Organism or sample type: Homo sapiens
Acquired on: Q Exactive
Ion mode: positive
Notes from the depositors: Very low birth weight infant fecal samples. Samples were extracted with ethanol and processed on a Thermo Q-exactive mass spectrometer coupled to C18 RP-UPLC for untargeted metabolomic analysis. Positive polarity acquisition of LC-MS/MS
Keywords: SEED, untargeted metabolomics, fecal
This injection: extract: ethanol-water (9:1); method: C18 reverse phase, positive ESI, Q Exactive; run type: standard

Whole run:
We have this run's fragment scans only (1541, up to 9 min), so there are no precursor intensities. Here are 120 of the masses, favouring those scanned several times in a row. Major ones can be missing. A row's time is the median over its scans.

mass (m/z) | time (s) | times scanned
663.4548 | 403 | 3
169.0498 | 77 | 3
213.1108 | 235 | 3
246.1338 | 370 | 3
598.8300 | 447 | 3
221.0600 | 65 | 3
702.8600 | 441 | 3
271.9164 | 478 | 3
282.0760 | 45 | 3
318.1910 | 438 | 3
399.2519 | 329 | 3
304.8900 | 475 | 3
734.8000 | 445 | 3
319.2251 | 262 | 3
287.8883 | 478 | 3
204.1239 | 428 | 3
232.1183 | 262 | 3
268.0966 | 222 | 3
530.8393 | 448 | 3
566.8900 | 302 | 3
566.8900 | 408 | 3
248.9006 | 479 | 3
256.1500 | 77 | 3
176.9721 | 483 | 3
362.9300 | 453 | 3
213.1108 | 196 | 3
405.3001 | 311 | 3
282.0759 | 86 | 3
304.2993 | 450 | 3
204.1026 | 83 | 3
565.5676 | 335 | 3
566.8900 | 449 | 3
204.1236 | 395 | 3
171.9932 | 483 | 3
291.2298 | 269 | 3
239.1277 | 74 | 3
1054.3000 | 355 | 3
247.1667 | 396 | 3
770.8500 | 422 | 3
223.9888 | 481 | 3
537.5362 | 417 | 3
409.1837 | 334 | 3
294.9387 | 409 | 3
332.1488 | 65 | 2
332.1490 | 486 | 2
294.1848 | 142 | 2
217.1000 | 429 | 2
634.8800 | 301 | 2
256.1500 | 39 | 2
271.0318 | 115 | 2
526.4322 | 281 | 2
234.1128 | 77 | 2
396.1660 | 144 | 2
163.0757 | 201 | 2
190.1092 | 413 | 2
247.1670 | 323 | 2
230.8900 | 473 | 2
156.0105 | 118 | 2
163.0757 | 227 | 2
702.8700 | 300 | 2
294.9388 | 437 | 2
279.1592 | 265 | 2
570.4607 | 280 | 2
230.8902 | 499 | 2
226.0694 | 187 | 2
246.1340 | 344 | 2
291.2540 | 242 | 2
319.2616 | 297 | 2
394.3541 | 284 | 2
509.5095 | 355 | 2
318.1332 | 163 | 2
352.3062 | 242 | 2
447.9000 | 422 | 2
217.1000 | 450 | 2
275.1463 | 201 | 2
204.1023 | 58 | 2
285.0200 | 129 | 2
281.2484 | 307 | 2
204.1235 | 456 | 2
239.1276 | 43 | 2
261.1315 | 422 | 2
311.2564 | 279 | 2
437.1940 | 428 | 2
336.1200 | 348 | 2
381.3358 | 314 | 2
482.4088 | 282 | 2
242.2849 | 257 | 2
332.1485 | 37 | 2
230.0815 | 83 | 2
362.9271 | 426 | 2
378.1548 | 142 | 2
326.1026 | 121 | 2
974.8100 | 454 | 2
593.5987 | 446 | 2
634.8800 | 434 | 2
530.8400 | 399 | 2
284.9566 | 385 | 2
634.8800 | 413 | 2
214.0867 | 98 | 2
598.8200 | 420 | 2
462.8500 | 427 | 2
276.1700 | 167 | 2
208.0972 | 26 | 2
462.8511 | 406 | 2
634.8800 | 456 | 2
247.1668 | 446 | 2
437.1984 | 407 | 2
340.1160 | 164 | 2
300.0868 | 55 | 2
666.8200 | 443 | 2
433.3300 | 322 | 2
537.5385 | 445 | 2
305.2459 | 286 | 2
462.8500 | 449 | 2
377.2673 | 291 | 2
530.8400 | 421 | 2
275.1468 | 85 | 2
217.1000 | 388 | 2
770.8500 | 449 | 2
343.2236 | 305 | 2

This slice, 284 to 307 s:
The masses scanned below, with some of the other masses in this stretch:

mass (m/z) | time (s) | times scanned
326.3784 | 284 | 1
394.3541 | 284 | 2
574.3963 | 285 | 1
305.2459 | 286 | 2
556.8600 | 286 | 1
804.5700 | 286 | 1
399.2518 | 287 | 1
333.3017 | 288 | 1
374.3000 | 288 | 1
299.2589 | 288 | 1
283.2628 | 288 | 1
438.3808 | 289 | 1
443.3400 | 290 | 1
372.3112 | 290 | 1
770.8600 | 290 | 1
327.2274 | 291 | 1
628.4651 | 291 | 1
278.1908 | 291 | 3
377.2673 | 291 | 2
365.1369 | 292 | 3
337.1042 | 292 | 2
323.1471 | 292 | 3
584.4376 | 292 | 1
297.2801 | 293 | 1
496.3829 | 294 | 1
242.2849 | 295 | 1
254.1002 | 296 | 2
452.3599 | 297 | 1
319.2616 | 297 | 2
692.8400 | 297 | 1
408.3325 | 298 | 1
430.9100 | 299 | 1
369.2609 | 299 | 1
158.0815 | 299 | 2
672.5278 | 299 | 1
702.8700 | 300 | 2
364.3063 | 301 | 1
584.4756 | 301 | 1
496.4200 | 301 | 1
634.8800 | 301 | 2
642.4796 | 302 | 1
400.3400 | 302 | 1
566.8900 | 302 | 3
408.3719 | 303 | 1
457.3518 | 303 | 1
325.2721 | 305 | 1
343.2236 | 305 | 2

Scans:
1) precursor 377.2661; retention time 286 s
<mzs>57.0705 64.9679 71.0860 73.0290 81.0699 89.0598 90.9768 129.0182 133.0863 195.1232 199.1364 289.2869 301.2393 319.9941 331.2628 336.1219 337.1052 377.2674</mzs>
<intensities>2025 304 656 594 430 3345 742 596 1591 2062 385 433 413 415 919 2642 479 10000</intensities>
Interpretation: Neutral losses: CH2O2 to 331.2628. Tentatively the lipid MG 18:2 (C21H38O4, [M+Na]+). Another ion of the same compound would help confirm this.

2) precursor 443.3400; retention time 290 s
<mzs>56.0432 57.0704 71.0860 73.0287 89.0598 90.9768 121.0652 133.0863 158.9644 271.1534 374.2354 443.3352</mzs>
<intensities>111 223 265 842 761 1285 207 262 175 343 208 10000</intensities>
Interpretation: Ion C23H48NaO6+, likely [M+Na]+ of C23H48O6; structure open. Likely class: Organooxygen compounds. Another ion of the same compound would help confirm this.

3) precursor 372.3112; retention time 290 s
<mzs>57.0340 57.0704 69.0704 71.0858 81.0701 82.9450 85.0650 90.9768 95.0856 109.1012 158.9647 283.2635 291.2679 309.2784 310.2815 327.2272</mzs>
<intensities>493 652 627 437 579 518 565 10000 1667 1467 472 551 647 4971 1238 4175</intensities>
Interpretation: Appears at about the same time as scan 1, and the two masses fit one molecule, C21H38O4, as [M+Na]+ there and [M+NH4]+ here. That would make the ion C21H42NO4+.

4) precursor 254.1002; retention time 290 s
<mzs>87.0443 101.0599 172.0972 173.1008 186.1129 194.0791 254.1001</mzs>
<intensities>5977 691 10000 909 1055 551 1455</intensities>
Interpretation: Fragments: 186.1129 C9H16NO3+, 172.0972 C8H14NO3+, 101.0599 C5H9O2+, 87.0443 C4H7O2+. [M+Na]+ of C10H17NO5; best candidate, uncertain: 2-[acetyl(2-acetyloxyethyl)amino]ethyl acetate, CC(=O)OCCN(CCOC(C)=O)C(C)=O.
Structure candidates for C10H17NO5 [M+Na]+, most likely first:
2-[acetyl(2-acetyloxyethyl)amino]ethyl acetate, CC(=O)OCCN(CCOC(C)=O)C(C)=O (0.65)
other (0.35)

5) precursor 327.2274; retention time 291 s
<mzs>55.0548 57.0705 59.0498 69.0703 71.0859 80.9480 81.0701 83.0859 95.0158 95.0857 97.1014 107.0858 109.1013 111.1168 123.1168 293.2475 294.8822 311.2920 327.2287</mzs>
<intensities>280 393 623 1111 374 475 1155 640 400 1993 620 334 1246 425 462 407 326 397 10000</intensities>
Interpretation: Low-mass fragments fit 111.1168 C8H15+, 97.1014 C7H13+, 83.0859 C6H11+, 69.0703 C5H9+, 59.0498 C3H7O+.

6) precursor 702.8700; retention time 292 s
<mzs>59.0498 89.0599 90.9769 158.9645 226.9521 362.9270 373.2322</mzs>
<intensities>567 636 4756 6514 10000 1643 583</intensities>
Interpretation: Low-mass fragments fit 89.0599 C4H9O2+, 59.0498 C3H7O+.

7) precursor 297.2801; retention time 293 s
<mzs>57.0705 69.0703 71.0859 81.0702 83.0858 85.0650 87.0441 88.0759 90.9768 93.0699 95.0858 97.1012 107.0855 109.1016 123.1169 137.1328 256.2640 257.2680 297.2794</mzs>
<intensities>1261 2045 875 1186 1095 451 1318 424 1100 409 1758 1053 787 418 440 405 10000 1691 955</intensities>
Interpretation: Peaks explained: 95.0858 C7H11+, 87.0441 C4H7O2+, 83.0858 C6H11+, 81.0702 C6H9+, 69.0703 C5H9+, 57.0705 C4H9+. Ion formula probably C19H37O2+.

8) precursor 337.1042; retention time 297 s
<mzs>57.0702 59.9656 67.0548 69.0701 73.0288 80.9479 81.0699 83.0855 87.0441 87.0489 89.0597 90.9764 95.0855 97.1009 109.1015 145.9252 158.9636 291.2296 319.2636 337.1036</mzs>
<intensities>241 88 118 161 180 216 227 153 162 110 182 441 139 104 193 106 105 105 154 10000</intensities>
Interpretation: Ion formula probably C18H18NaO5+. This scan alone may not settle the call.

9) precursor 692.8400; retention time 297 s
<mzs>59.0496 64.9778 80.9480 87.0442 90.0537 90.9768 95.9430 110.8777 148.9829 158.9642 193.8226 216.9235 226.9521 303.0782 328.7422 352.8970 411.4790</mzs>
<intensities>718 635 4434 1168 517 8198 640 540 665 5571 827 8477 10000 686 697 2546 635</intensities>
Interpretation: Likely inorganic or metal-containing ion.

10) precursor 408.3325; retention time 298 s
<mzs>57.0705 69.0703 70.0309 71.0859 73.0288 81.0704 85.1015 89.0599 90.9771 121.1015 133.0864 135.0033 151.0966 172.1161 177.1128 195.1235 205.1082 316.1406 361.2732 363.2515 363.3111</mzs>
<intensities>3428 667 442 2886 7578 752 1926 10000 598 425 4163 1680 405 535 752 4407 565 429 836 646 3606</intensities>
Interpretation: Neutral losses: CH3NO to 363.3111. Peaks explained: 363.3111 C20H43O5+, 195.1235 C8H19O5+, 73.0288 C3H5O2+. [M+NH4]+ of C21H42O6; a weak lead is 2-[2-[2-(2-dodecoxyethoxy)ethoxy]ethoxy]ethyl formate, CCCCCCCCCCCCOCCOCCOCCOCCOC=O or something close to it. Likely class: Carboxylic acids and derivatives.

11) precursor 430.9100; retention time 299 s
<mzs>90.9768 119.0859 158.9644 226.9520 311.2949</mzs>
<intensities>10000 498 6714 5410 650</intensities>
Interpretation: Likely salt cluster ion.

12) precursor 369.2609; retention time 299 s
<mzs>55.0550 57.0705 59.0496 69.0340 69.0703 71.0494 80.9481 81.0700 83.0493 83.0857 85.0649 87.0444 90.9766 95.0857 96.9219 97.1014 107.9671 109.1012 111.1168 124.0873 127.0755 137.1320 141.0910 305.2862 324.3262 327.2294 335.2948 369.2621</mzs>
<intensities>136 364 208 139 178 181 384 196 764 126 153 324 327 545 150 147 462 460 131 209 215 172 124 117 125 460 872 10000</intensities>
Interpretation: Ion C19H38NaO5+, likely [M+Na]+ of C19H38O5; structure open. Another ion of the same compound would help confirm this.

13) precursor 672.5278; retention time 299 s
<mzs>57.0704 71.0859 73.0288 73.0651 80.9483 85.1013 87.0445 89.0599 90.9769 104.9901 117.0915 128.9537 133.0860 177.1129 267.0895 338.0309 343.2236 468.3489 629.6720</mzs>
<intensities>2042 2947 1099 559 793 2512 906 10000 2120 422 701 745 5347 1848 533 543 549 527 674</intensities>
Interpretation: Assigned ions: 133.0860 C6H13O3+, 89.0599 C4H9O2+, 85.1013 C6H13+, 71.0859 C5H11+. [M+NH4]+ of C34H70O11; a weak lead is CCCCCCCCCCCCCCOCCOCCOCCOCCOCCOCCOCCOCCOCCOCCO or something close to it.

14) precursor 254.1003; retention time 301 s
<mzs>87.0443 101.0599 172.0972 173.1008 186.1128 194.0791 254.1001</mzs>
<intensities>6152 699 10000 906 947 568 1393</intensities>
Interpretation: Fragments: 172.0972 C8H14NO3+, 87.0443 C4H7O2+. [M+Na]+ of C10H17NO5; best candidate, uncertain: 2-[acetyl(2-acetyloxyethyl)amino]ethyl acetate, CC(=O)OCCN(CCOC(C)=O)C(C)=O. Likely class: Carboxylic acids and derivatives.
Structure candidates for C10H17NO5 [M+Na]+, most likely first:
2-[acetyl(2-acetyloxyethyl)amino]ethyl acetate, CC(=O)OCCN(CCOC(C)=O)C(C)=O (0.65)
other (0.35)

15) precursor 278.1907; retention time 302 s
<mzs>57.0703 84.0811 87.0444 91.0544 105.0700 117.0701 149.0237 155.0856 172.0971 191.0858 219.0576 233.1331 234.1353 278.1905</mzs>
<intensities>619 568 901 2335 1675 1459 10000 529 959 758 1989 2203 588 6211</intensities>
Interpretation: Neutral losses: C2H7N to 233.1331. Fragment formulas: 233.1331 C18H17+, 91.0544 C7H7+. The ion is C20H24N+.

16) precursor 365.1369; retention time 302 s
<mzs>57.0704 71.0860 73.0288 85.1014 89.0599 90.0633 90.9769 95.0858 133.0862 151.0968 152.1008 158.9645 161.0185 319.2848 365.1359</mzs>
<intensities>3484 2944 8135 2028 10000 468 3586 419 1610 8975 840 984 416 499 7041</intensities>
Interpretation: Ion C20H22NaO5+, likely [M+Na]+ of C20H22O5; structure open. Likely class: Benzene and substituted derivatives. Another ion of the same compound would help confirm this.

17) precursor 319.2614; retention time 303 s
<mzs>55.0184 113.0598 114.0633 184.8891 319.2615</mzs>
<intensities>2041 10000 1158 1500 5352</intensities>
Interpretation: Low-mass fragments fit 55.0184 C3H3O+. Formula candidates: C21H35O2+ 0.18.

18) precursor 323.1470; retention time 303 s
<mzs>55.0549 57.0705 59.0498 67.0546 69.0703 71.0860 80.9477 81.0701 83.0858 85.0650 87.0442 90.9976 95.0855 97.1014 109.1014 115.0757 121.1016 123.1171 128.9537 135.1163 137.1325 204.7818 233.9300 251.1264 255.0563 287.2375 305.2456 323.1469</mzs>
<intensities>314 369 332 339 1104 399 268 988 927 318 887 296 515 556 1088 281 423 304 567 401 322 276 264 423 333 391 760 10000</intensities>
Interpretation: Ion formula probably C15H24NaO6+. This scan alone may not settle the call.

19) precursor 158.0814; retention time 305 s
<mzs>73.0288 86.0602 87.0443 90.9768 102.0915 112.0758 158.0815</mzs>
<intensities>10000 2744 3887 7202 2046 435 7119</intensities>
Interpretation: Assigned ions: 102.0915 C5H12NO+, 87.0443 C4H7O2+, 86.0602 C4H8NO+, 73.0288 C3H5O2+. Ion formula probably C7H12NO3+.

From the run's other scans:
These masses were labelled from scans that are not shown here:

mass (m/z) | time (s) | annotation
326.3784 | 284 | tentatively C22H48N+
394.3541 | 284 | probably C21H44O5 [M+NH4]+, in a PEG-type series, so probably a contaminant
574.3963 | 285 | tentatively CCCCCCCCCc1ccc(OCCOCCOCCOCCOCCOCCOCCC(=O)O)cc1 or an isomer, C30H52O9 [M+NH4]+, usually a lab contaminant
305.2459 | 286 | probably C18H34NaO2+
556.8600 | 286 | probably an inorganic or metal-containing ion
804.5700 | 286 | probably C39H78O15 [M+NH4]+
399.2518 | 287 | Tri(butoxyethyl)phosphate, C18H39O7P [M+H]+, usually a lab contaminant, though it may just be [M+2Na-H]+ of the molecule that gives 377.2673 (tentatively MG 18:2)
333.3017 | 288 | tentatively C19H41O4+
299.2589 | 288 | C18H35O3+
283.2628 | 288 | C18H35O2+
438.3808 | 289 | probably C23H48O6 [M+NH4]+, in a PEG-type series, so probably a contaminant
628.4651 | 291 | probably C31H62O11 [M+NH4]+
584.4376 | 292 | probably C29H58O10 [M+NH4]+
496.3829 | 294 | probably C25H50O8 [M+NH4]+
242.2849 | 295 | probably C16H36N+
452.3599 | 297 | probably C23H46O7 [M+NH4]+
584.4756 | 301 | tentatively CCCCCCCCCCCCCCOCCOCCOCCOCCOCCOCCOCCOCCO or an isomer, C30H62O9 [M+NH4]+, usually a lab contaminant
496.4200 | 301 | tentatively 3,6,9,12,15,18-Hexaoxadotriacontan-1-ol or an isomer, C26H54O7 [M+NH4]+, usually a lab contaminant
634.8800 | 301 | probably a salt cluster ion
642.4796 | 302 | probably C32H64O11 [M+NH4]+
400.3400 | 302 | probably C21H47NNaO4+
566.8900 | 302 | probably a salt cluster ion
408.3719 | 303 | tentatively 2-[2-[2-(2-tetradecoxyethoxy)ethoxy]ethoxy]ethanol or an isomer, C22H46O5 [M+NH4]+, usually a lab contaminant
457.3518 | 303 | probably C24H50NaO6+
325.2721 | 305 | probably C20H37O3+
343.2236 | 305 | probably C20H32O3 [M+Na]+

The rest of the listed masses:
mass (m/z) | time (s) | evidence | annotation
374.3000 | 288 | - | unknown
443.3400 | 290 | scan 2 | probably C23H48O6 [M+Na]+
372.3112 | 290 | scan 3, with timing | probably [M+NH4]+ of the molecule that gives 377.2673 (tentatively MG 18:2)
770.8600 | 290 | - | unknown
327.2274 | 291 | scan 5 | unknown
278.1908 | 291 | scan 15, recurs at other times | probably C20H24N+ (perhaps background, or a peak's tail)
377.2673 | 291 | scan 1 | tentatively MG 18:2, C21H38O4 [M+Na]+
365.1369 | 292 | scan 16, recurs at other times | probably C20H22O5 [M+Na]+ (perhaps background, or a peak's tail)
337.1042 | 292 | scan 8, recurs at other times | tentatively C18H18NaO5+ (perhaps background, or a peak's tail)
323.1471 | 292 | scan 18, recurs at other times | tentatively C15H24NaO6+ (perhaps background, or a peak's tail)
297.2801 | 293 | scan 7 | tentatively C19H37O2+
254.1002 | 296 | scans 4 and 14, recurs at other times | tentatively 2-[acetyl(2-acetyloxyethyl)amino]ethyl acetate, C10H17NO5 [M+Na]+, usually a lab contaminant (perhaps background, or a peak's tail)
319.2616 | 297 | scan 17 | unknown
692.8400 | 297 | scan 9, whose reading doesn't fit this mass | unknown
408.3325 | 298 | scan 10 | tentatively 2-[2-[2-(2-dodecoxyethoxy)ethoxy]ethoxy]ethyl formate or an isomer, C21H42O6 [M+NH4]+, usually a lab contaminant
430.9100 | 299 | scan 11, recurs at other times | probably a salt cluster ion (perhaps background, or a peak's tail)
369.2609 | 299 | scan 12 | probably C19H38O5 [M+Na]+
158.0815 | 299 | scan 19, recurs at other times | tentatively C7H12NO3+ (perhaps background, or a peak's tail)
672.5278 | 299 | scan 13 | tentatively CCCCCCCCCCCCCCOCCOCCOCCOCCOCCOCCOCCOCCOCCOCCO or an isomer, C34H70O11 [M+NH4]+, usually a lab contaminant
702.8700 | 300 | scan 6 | unknown
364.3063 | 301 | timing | probably [M+NH4]+ of the molecule that gives 369.2609 (C19H38O5)

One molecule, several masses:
- At 291 s, 2 masses probably come from one molecule, tentatively MG 18:2 (C21H38O4): 377.2673 [M+Na]+ and 372.3112 [M+NH4]+.
- At 299 s, 2 masses probably come from one molecule, C19H38O5: 369.2609 [M+Na]+ and 364.3063 [M+NH4]+.